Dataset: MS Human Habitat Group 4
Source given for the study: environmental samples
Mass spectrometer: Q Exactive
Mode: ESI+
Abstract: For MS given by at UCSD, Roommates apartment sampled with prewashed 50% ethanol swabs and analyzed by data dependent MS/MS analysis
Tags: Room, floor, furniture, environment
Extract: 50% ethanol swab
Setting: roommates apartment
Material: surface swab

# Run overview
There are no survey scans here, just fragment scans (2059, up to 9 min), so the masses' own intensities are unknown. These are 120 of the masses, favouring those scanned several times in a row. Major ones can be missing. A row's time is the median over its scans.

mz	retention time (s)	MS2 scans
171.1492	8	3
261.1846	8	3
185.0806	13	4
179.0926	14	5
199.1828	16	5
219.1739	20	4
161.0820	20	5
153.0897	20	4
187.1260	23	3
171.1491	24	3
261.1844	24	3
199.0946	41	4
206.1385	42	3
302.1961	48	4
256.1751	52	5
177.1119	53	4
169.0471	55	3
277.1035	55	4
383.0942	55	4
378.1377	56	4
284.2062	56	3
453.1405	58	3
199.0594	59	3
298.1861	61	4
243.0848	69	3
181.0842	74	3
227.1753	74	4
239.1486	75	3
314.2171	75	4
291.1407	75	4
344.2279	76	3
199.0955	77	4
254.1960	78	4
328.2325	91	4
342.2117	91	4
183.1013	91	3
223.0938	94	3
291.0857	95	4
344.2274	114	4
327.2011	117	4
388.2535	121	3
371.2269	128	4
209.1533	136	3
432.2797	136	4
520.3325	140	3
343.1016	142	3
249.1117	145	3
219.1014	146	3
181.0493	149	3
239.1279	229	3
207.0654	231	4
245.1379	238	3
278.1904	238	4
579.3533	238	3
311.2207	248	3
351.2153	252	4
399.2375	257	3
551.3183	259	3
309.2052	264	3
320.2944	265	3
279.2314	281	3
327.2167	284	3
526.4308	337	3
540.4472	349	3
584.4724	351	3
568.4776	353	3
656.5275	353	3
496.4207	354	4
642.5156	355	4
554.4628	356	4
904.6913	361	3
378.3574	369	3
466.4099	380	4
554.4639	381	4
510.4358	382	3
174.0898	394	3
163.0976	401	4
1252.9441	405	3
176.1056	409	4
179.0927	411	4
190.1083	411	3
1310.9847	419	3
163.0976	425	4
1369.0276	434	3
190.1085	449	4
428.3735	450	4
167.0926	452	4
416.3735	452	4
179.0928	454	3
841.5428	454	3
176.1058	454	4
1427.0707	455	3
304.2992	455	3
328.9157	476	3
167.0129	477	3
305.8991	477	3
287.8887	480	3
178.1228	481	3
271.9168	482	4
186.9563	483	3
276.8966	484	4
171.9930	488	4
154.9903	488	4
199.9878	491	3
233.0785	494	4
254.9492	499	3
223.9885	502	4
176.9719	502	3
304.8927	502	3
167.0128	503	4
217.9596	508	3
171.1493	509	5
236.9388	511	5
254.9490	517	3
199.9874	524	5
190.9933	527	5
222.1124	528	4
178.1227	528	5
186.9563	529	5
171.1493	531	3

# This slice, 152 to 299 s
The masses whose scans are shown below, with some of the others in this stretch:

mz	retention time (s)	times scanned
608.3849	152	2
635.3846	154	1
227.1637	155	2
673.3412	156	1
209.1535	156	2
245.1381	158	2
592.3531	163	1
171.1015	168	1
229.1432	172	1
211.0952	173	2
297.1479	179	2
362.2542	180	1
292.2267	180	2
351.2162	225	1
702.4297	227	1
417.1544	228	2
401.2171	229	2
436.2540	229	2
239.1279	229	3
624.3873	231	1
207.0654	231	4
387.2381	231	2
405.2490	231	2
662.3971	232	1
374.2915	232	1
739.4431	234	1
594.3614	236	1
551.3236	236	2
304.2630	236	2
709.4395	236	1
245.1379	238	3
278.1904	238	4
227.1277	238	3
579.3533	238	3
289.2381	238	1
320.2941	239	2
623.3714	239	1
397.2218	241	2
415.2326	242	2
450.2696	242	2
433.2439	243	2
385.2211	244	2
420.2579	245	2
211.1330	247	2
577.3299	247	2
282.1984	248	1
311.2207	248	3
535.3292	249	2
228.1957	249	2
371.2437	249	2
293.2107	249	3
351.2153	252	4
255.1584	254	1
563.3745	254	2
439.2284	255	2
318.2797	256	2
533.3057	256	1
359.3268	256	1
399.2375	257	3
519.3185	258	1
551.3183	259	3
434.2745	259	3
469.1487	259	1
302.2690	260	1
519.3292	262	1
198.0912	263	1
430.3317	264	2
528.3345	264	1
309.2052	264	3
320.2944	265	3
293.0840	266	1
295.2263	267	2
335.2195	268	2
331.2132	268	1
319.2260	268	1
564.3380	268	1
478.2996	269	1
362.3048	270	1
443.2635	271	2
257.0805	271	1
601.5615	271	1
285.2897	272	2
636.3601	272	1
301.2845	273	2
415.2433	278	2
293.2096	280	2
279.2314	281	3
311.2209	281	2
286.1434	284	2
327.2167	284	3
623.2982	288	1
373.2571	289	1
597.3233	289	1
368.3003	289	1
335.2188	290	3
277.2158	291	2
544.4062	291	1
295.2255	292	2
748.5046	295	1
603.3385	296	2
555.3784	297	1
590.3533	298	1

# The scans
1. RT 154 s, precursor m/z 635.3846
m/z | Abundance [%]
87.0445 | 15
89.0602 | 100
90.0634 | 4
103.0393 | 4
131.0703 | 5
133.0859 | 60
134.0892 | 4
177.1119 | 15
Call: Likely HO-PEG14-OH, OCCOCCOCCOCCOCCOCCOCCOCCOCCOCCOCCOCCOCCOCCO (C28H58O15, [M+H]+). Class: Organooxygen compounds.
Fragment ions:
131.0703 C6H11O3+
89.0602 C4H9O2+ from *CCOCCO
87.0445 C4H7O2+
Structure candidates for C28H58O15 [M+H]+, most likely first:
0.83 HO-PEG14-OH, OCCOCCOCCOCCOCCOCCOCCOCCOCCOCCOCCOCCOCCOCCO
0.17 other

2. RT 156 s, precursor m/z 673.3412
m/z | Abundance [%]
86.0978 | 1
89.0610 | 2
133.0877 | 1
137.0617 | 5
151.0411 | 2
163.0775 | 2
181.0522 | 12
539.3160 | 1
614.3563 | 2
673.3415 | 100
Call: Appears at about the same time as scan 1, and together they fit one molecule, C28H58O15, as [M+H]+ there and [M+K]+ here. So this ion is probably C28H58KO15+.

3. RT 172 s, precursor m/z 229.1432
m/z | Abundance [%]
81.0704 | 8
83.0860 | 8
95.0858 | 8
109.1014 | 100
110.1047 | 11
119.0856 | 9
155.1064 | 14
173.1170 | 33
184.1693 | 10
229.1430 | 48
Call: Likely formula C12H20O4 ([M+H]+, ion C12H21O4+).
Fragment ions:
229.1430 C12H21O4+ (precursor)
173.1170 C9H17O3+ loss of C3H4O
155.1064 C9H15O2+ loss of C3H6O2
119.0856 C9H11+
109.1014 C8H13+ loss of C4H8O4
95.0858 C7H11+ loss of C5H10O4
83.0860 C6H11+ loss of C6H10O4
81.0704 C6H9+ loss of C6H12O4

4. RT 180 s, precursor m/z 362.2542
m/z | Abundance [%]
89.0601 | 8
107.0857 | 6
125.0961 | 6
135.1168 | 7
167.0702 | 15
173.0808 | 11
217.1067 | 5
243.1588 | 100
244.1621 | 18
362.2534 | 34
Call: Ion formula probably C18H36NO6+.
Fragment ions:
362.2534 C18H36NO6+ (precursor)
243.1588 C13H23O4+ loss of C5H13NO2
217.1067 C10H17O5+ loss of C8H19NO
173.0808 C8H13O4+ loss of C10H23NO2
167.0702 C9H11O3+
135.1168 C10H15+
125.0961 C8H13O+
107.0857 C8H11+
89.0601 C4H9O2+

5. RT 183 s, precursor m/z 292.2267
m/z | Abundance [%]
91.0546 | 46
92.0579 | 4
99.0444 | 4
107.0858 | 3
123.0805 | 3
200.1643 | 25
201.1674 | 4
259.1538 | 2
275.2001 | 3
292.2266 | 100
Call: Likely formula C18H30NO2 ([M]+, ion C18H30NO2+). Class: Benzene and substituted derivatives.
Fragment ions:
292.2266 C18H30NO2+ (precursor)
275.2001 C18H27O2+ loss of NH3
200.1643 C11H22NO2+ loss of C7H8
123.0805 C8H11O+ loss of C10H19NO
107.0858 C8H11+ loss of C10H19NO2
99.0444 C5H7O2+ loss of C13H23N
91.0546 C7H7+
Structure candidates for C18H30NO2 [M]+, most likely first:
0.21 C[N+](C)(CCCCCCCCC(=O)O)Cc1ccccc1 (in silico)
0.79 other

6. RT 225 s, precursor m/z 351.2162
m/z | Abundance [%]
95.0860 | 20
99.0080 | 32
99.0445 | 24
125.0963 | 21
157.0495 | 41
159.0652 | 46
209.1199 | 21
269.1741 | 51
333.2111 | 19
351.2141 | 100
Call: Tentative formulas, best first: C20H31O5+ 0.63. If C20H31O5+: assigned product ions: 269.1741 C15H25O4+, 159.0652 C7H11O4+, 157.0495 C7H9O4+, 125.0963 C8H13O+, 99.0445 C5H7O2+, 99.0080 C4H3O3+, 95.0860 C7H11+.

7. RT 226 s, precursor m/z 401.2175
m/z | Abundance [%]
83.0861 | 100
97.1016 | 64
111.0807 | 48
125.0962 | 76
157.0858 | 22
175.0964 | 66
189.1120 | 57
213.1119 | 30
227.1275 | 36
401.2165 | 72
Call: Ion formula probably C20H33O8+.
Fragment ions:
401.2165 C20H33O8+ (precursor)
227.1275 C12H19O4+ loss of C8H14O4
213.1119 C11H17O4+ loss of C9H16O4
189.1120 C9H17O4+
175.0964 C8H15O4+
157.0858 C8H13O3+
125.0962 C8H13O+
111.0807 C7H11O+
97.1016 C7H13+
83.0861 C6H11+

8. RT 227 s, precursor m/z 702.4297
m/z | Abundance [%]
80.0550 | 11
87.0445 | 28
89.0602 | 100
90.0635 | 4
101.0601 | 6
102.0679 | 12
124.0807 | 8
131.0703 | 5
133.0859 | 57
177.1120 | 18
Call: By mass alone: 101.0601 C5H9O2+, 89.0602 C4H9O2+, 87.0445 C4H7O2+. Often a marker: 89.0602 (polyethylene glycol unit); isomers are possible. Tentative formulas, best first: C34H66NNaO10P+ 0.15.

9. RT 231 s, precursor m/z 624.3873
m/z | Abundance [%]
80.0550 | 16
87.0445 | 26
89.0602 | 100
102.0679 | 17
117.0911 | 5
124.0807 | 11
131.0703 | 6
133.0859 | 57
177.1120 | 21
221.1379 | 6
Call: Tentative formulas, best first: C30H59NO10P+ 0.53. Top candidate: [M+H]+ of C30H58NO10P. If C30H59NO10P+: peaks explained: 221.1379 C10H21O5+, 131.0703 C6H11O3+, 117.0911 C6H13O2+, 89.0602 C4H9O2+, 87.0445 C4H7O2+.

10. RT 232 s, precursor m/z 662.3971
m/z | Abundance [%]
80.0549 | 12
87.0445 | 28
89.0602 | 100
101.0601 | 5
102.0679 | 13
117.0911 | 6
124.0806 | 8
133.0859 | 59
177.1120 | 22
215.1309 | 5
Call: By mass alone: 117.0911 C6H13O2+, 89.0602 C4H9O2+, 87.0445 C4H7O2+. Often a marker: 89.0602 (polyethylene glycol unit); isomers are possible. Tentative formulas, best first: C33H57N3NaO9+ 0.13.

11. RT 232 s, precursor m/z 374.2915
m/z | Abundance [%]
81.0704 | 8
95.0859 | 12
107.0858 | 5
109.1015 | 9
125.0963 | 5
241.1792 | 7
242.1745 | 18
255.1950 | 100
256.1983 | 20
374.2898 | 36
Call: By mass alone: 125.0963 C8H13O+, 109.1015 C8H13+, 107.0858 C8H11+, 95.0859 C7H11+, 81.0704 C6H9+.

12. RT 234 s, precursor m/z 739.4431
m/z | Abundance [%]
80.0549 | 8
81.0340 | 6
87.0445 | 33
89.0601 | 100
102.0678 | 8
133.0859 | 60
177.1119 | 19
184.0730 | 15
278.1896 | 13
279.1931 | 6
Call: By mass alone: 89.0601 C4H9O2+, 87.0445 C4H7O2+, 81.0340 C5H5O+. Often a marker: 89.0601 (polyethylene glycol unit); isomers are possible.

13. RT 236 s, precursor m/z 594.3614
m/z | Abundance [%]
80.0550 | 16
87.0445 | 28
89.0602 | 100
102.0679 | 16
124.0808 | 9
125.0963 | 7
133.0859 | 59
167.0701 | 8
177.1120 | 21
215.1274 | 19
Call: By mass alone: 125.0963 C8H13O+, 89.0602 C4H9O2+, 87.0445 C4H7O2+. Often a marker: 89.0602 (polyethylene glycol unit); isomers are possible.

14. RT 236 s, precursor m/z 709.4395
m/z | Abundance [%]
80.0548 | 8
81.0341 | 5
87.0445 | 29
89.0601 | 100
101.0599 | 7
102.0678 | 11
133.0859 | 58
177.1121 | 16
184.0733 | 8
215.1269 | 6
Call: By mass alone: 101.0599 C5H9O2+, 89.0601 C4H9O2+, 87.0445 C4H7O2+, 81.0341 C5H5O+. Often a marker: 89.0601 (polyethylene glycol unit); isomers are possible. Tentative formulas, best first: C39H62N2NaO8+ 0.10.

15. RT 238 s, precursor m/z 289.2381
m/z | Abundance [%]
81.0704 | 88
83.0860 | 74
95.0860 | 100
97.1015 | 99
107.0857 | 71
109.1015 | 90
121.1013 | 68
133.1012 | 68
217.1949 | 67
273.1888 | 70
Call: Ion formula probably C16H33O4+.
Fragment ions:
217.1949 C16H25+
121.1013 C9H13+
109.1015 C8H13+
107.0857 C8H11+
97.1015 C7H13+ loss of C9H20O4
95.0860 C7H11+
83.0860 C6H11+
81.0704 C6H9+

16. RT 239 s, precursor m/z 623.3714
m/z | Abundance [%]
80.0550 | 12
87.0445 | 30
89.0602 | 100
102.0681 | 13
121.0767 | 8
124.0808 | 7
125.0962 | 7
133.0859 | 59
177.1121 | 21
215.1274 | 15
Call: By mass alone: 125.0962 C8H13O+, 89.0602 C4H9O2+, 87.0445 C4H7O2+. Often a marker: 89.0602 (polyethylene glycol unit); isomers are possible.

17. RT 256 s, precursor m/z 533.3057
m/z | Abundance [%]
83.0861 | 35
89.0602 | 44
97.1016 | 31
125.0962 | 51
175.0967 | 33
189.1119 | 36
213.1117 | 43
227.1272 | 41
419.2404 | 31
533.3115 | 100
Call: By mass alone: 125.0962 C8H13O+, 97.1016 C7H13+, 89.0602 C4H9O2+, 83.0861 C6H11+. Often a marker: 89.0602 (polyethylene glycol unit); isomers are possible. Tentative formulas, best first: C25H45N2O10+ 0.36.

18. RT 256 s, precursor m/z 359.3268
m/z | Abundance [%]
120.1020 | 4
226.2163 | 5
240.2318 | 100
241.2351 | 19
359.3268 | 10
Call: Likely CCCCCCCCCCCC(=O)NCCC[N+](C)(C)CC(O)CO or a close isomer (C20H43N2O3, [M]+). Class: Fatty Acyls.
Fragment ions:
359.3268 C20H43N2O3+ (precursor)
240.2318 C15H30NO+ loss of C5H13NO2
226.2163 C14H28NO+ loss of C6H15NO2

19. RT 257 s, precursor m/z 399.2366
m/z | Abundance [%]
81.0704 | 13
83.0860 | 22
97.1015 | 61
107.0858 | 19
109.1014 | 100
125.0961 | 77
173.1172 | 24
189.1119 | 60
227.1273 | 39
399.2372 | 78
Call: Likely formula C21H34O7 ([M+H]+, ion C21H35O7+).
Fragment ions:
399.2372 C21H35O7+ (precursor)
227.1273 C12H19O4+ loss of C9H16O3
189.1119 C9H17O4+
173.1172 C9H17O3+
125.0961 C8H13O+
109.1014 C8H13+
107.0858 C8H11+
97.1015 C7H13+
83.0860 C6H11+
81.0704 C6H9+

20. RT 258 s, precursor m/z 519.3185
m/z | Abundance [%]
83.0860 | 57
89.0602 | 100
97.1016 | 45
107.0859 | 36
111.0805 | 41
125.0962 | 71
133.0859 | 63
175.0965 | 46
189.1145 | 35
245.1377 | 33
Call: By mass alone: 125.0962 C8H13O+, 111.0805 C7H11O+, 107.0859 C8H11+, 97.1016 C7H13+, 89.0602 C4H9O2+, 83.0860 C6H11+. Often a marker: 89.0602 (polyethylene glycol unit); isomers are possible. Tentative formulas, best first: C25H48N2O7P+ 0.19.

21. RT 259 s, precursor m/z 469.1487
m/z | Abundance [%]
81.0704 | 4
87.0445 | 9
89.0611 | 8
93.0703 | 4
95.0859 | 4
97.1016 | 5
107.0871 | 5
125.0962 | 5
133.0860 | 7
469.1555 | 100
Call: By mass alone: 125.0962 C8H13O+, 97.1016 C7H13+, 95.0859 C7H11+, 93.0703 C7H9+, 87.0445 C4H7O2+, 81.0704 C6H9+.

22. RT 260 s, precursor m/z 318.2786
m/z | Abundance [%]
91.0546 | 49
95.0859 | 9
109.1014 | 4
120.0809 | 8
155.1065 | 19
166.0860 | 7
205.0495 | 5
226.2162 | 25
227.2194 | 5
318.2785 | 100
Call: Likely formula C21H36NO ([M]+, ion C21H36NO+).
Fragment ions:
318.2785 C21H36NO+ (precursor)
226.2162 C14H28NO+ loss of C7H8
120.0809 C8H10N+ loss of C13H26O
109.1014 C8H13+
95.0859 C7H11+
91.0546 C7H7+
Structure candidates for C21H36NO [M]+, most likely first:
0.10 CC(=O)CCCCCCCCCC[N+](C)(C)Cc1ccccc1 (in silico)
0.90 other

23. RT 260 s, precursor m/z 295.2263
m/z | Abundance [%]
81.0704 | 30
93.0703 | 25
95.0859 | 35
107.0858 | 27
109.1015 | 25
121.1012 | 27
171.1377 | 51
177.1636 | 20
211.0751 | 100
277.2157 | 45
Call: Likely formula C18H30O3 ([M+H]+, ion C18H31O3+).
Fragment ions:
277.2157 C18H29O2+ loss of H2O
177.1636 C13H21+ loss of C5H10O3
171.1377 C10H19O2+ loss of C8H12O
121.1012 C9H13+ loss of C9H18O3
109.1015 C8H13+ loss of C10H18O3
107.0858 C8H11+ loss of C10H20O3
95.0859 C7H11+
93.0703 C7H9+
81.0704 C6H9+

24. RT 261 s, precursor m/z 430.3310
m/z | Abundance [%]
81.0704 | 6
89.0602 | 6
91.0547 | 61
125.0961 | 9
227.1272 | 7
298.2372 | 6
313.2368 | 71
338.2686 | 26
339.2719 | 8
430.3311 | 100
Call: By mass alone: 125.0961 C8H13O+, 91.0547 C7H7+, 89.0602 C4H9O2+, 81.0704 C6H9+. Often a marker: 91.0547 (benzyl or tropylium); isomers are possible.

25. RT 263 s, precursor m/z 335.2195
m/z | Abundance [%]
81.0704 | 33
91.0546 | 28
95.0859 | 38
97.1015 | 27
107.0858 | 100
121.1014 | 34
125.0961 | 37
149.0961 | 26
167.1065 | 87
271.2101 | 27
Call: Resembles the [M+H-H2O]+ spectrum of FA 18:3;O2 (m/z 293.2111); the precursor differs by +C2H2O. Ion formula C20H31O4+. Treat the relationship as a lead only.
Fragment ions:
167.1065 C10H15O2+ loss of C10H16O2
149.0961 C10H13O+ loss of C10H18O3
125.0961 C8H13O+
121.1014 C9H13+
107.0858 C8H11+
97.1015 C7H13+
95.0859 C7H11+
91.0546 C7H7+
81.0704 C6H9+

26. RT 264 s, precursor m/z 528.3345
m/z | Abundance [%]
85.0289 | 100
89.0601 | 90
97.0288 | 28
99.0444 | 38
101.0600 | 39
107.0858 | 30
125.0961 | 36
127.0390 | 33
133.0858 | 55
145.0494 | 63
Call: Ion formula C24H50NO11+; adduct and structure open.
Fragment ions:
145.0494 C6H9O4+
127.0390 C6H7O3+
125.0961 C8H13O+
107.0858 C8H11+
101.0600 C5H9O2+
99.0444 C5H7O2+
97.0288 C5H5O2+
89.0601 C4H9O2+
85.0289 C4H5O2+

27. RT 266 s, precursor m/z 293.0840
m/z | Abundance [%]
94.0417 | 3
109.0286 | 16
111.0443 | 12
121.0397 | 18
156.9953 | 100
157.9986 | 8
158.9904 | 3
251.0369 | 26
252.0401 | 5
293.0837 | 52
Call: [M+H]+ of C15H16O4S: 4-((4-Isopropoxyphenyl)sulfonyl)phenol, CC(C)Oc1ccc(S(=O)(=O)c2ccc(O)cc2)cc1. Class: Benzene and substituted derivatives.
Fragment ions:
293.0837 C15H17O4S+ (precursor)
251.0369 C12H11O4S+ loss of C3H6
156.9953 C6H5O3S+ from *S(=O)(=O)c1ccc(O)cc1
111.0443 C6H7O2+ loss of C9H10O2S
109.0286 C6H5O2+ loss of C9H12O2S
Structure candidates for C15H16O4S [M+H]+, most likely first:
0.91 4-((4-Isopropoxyphenyl)sulfonyl)phenol, CC(C)Oc1ccc(S(=O)(=O)c2ccc(O)cc2)cc1
0.09 other

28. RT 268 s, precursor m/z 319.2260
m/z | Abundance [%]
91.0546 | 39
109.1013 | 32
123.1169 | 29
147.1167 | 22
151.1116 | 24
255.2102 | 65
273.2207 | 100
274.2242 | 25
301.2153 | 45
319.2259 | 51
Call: Ion formula C20H31O3+; adduct and structure open. Class: Prenol lipids.
Fragment ions:
319.2259 C20H31O3+ (precursor)
301.2153 C20H29O2+ loss of H2O
273.2207 C19H29O+ loss of CH2O2
255.2102 C19H27+ loss of CH2O2 + H2O
151.1116 C10H15O+ loss of C10H16O2
147.1167 C11H15+ loss of C9H16O3
123.1169 C9H15+ loss of C11H16O3
109.1013 C8H13+
91.0546 C7H7+

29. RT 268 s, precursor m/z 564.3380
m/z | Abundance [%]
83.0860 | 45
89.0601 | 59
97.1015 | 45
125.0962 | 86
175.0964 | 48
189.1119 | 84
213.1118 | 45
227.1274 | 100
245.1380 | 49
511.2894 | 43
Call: Ion formula C27H50NO11+; adduct and structure open.
Fragment ions:
511.2894 C27H43O9+ loss of 2 H2O + NH3
245.1380 C12H21O5+
227.1274 C12H19O4+
213.1118 C11H17O4+
189.1119 C9H17O4+
175.0964 C8H15O4+
125.0962 C8H13O+
97.1015 C7H13+
89.0601 C4H9O2+
83.0860 C6H11+

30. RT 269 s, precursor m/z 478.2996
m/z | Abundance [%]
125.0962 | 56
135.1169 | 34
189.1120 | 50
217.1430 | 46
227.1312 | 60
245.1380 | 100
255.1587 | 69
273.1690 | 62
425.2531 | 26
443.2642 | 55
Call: Ion formula C23H44NO9+; adduct and structure open. Class: Glycerolipids.
Fragment ions:
443.2642 C23H39O8+ loss of H2O + NH3
425.2531 C23H37O7+ loss of 2 H2O + NH3
273.1690 C14H25O5+
255.1587 C14H23O4+
245.1380 C12H21O5+
227.1312 C15H17NO+•
217.1430 C11H21O4+
189.1120 C9H17O4+
135.1169 C10H15+
125.0962 C8H13O+

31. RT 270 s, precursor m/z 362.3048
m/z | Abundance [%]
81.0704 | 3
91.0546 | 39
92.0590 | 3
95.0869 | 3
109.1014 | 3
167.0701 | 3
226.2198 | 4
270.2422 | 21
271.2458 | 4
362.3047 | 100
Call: Ion formula C23H40NO2+; adduct and structure open.
Fragment ions:
362.3047 C23H40NO2+ (precursor)
270.2422 C16H32NO2+ loss of C7H8
109.1014 C8H13+
91.0546 C7H7+
81.0704 C6H9+

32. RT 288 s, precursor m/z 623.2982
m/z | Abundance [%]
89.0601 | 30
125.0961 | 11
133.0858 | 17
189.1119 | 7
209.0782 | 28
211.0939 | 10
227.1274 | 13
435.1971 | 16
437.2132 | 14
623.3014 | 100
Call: By mass alone: 125.0961 C8H13O+, 89.0601 C4H9O2+. Often a marker: 89.0601 (polyethylene glycol unit); isomers are possible.

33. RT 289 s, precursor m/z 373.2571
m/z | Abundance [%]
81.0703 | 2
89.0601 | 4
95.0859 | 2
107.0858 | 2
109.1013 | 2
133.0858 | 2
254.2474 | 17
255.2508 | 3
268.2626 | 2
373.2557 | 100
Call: Ion formula C18H38NaO6+; adduct and structure open. This ion alone may not settle the call.

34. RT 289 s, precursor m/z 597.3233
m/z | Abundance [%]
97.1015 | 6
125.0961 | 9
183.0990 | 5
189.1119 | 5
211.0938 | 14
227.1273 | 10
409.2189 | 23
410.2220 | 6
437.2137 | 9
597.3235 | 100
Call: Ion formula probably C29H50NaO11+.
Fragment ions:
597.3235 C29H50NaO11+ (precursor)
437.2137 C21H34NaO8+ loss of C8H16O3
409.2189 C20H34NaO7+ loss of C9H16O4
227.1273 C12H19O4+
211.0938 C9H16NaO4+
189.1119 C9H17O4+
183.0990 C8H16NaO3+
125.0961 C8H13O+
97.1015 C7H13+

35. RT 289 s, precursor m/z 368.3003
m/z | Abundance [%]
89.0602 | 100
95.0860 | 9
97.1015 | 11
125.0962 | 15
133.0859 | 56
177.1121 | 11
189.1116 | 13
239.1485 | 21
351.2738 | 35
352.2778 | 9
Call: [M+NH4]+ of C18H38O6; a weak lead is 3,6,9,12,15-Pentaoxatricosan-1-ol, CCCCCCCCOCCOCCOCCOCCOCCO or something close to it. Class: Organooxygen compounds.
Fragment ions:
351.2738 C18H39O6+ loss of NH3
239.1485 C10H23O6+ loss of C8H19N
189.1116 C9H17O4+
125.0962 C8H13O+
97.1015 C7H13+
95.0860 C7H11+
89.0602 C4H9O2+
Structure candidates for C18H38O6 [M+NH4]+, most likely first:
0.36 3,6,9,12,15-Pentaoxatricosan-1-ol, CCCCCCCCOCCOCCOCCOCCOCCO
0.64 other

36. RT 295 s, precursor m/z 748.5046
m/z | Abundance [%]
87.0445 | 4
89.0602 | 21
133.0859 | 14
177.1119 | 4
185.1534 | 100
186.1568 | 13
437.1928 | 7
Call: [M+NH4]+ of C35H70O15; best candidate, uncertain: CCCCCCCCC(=O)OCCOCCOCCOCCOCCOCCOCCOCCOCCOCCOCCOCCOCCO. Class: Fatty Acyls.
Fragment ions:
185.1534 C11H21O2+
89.0602 C4H9O2+
Structure candidates for C35H70O15 [M+NH4]+, most likely first:
0.64 CCCCCCCCC(=O)OCCOCCOCCOCCOCCOCCOCCOCCOCCOCCOCCOCCOCCO
0.36 other

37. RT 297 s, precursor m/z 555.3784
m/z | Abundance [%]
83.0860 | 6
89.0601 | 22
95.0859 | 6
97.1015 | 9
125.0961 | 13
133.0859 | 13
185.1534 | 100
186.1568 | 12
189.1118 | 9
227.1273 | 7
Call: By mass alone: 125.0961 C8H13O+, 97.1015 C7H13+, 95.0859 C7H11+, 89.0601 C4H9O2+, 83.0860 C6H11+. Often a marker: 89.0601 (polyethylene glycol unit); isomers are possible.

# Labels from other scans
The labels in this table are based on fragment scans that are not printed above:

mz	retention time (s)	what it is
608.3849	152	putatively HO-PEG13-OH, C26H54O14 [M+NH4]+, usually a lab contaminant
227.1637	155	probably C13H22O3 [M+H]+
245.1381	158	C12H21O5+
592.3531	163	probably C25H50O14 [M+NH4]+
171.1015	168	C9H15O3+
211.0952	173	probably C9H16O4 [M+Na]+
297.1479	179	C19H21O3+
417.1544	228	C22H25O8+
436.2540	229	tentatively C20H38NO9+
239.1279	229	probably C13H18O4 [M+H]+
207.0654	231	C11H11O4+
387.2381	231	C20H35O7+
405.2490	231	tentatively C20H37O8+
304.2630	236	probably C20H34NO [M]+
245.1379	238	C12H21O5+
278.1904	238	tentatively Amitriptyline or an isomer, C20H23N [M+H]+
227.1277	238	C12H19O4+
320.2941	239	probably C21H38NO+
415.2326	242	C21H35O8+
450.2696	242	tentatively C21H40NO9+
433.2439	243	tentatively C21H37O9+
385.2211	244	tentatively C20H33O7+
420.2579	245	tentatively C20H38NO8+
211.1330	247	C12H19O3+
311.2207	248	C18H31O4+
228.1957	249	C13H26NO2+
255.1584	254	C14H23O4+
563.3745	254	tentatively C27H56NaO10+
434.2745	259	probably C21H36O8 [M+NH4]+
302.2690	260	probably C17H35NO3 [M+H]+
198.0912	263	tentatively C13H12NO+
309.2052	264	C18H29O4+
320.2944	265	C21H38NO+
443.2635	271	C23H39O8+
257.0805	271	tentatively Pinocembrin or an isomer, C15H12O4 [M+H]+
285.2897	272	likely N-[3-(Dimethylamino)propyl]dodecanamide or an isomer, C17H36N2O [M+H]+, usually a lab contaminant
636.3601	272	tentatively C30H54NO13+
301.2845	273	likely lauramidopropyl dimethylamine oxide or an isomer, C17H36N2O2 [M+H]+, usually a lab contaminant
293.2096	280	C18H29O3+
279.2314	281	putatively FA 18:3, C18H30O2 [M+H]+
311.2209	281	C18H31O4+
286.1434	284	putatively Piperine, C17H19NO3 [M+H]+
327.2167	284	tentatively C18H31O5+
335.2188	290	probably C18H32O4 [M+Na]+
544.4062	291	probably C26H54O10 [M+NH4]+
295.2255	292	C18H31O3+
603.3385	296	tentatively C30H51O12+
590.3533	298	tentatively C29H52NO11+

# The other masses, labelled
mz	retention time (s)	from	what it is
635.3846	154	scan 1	likely HO-PEG14-OH, C28H58O15 [M+H]+, usually a lab contaminant
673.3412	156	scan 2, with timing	probably [M+K]+ of the molecule that gives 635.3846 (likely HO-PEG14-OH), usually a lab contaminant
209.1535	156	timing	probably [M+H-H2O]+ of the molecule that gives 227.1637 (C13H22O3)
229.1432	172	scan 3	probably C12H20O4 [M+H]+
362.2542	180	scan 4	tentatively C18H36NO6+
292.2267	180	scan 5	probably C18H30NO2 [M]+
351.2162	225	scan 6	unassigned
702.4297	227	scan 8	unassigned
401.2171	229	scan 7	tentatively C20H33O8+
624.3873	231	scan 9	unassigned
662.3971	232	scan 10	unassigned
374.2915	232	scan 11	unassigned
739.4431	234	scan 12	unassigned
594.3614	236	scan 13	unassigned
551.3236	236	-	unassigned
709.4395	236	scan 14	unassigned
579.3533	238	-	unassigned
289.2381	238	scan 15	tentatively C16H33O4+
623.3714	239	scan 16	unassigned
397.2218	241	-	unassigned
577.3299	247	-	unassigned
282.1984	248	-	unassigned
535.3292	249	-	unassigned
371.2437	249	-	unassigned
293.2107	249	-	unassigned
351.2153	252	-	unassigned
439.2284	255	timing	probably [M+Na]+ of the molecule that gives 434.2745 (C21H36O8)
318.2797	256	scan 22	probably C21H36NO [M]+
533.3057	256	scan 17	unassigned
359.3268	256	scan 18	likely CCCCCCCCCCCC(=O)NCCC[N+](C)(C)CC(O)CO or an isomer, C20H43N2O3 [M]+, usually a lab contaminant
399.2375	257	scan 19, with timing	probably [M+H-H2O]+ of the molecule that gives 434.2745 (C21H36O8)
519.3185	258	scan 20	unassigned
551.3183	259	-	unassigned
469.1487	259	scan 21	unassigned
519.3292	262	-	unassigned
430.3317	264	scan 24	unassigned
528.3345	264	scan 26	C24H50NO11+
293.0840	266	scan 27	4-((4-Isopropoxyphenyl)sulfonyl)phenol, C15H16O4S [M+H]+, usually a lab contaminant
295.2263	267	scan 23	probably C18H30O3 [M+H]+
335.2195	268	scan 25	C20H31O4+
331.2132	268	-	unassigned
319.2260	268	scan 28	C20H31O3+
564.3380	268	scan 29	C27H50NO11+
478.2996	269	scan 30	C23H44NO9+
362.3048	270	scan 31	C23H40NO2+
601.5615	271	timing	probably [2M+H]+ of the molecule that gives 301.2845 (likely lauramidopropyl dimethylamine oxide or an isomer), usually a lab contaminant
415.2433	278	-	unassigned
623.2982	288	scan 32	unassigned
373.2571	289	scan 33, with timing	probably [M+Na]+ of the molecule that gives 368.3003 (tentatively 3,6,9,12,15-Pentaoxatricosan-1-ol or an isomer), usually a lab contaminant
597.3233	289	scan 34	tentatively C29H50NaO11+
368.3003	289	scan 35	tentatively 3,6,9,12,15-Pentaoxatricosan-1-ol or an isomer, C18H38O6 [M+NH4]+, usually a lab contaminant
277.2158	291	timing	probably [M+H-2H2O]+ of the molecule that gives 335.2188 (C18H32O4)
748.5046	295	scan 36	tentatively CCCCCCCCC(=O)OCCOCCOCCOCCOCCOCCOCCOCCOCCOCCOCCOCCOCCO, C35H70O15 [M+NH4]+, usually a lab contaminant
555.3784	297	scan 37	unassigned

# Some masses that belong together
- At 154 s, 2 masses probably come from one molecule, likely HO-PEG14-OH (C28H58O15), usually a lab contaminant: 635.3846 [M+H]+ and 673.3412 [M+K]+.
- At 155 s, 2 masses probably come from one molecule, C13H22O3: 227.1637 [M+H]+ and 209.1535 [M+H-H2O]+.
- At 259 s, 3 masses probably come from one molecule, C21H36O8: 434.2745 [M+NH4]+, 439.2284 [M+Na]+ and 399.2375 [M+H-H2O]+.
- At 273 s, 2 masses probably come from one molecule, likely lauramidopropyl dimethylamine oxide or an isomer (C17H36N2O2), usually a lab contaminant: 301.2845 [M+H]+ and 601.5615 [2M+H]+.
- At 289 s, 2 masses probably come from one molecule, tentatively 3,6,9,12,15-Pentaoxatricosan-1-ol or an isomer (C18H38O6), usually a lab contaminant: 368.3003 [M+NH4]+ and 373.2571 [M+Na]+.
- At 290 s, 2 masses probably come from one molecule, C18H32O4: 335.2188 [M+Na]+ and 277.2158 [M+H-2H2O]+.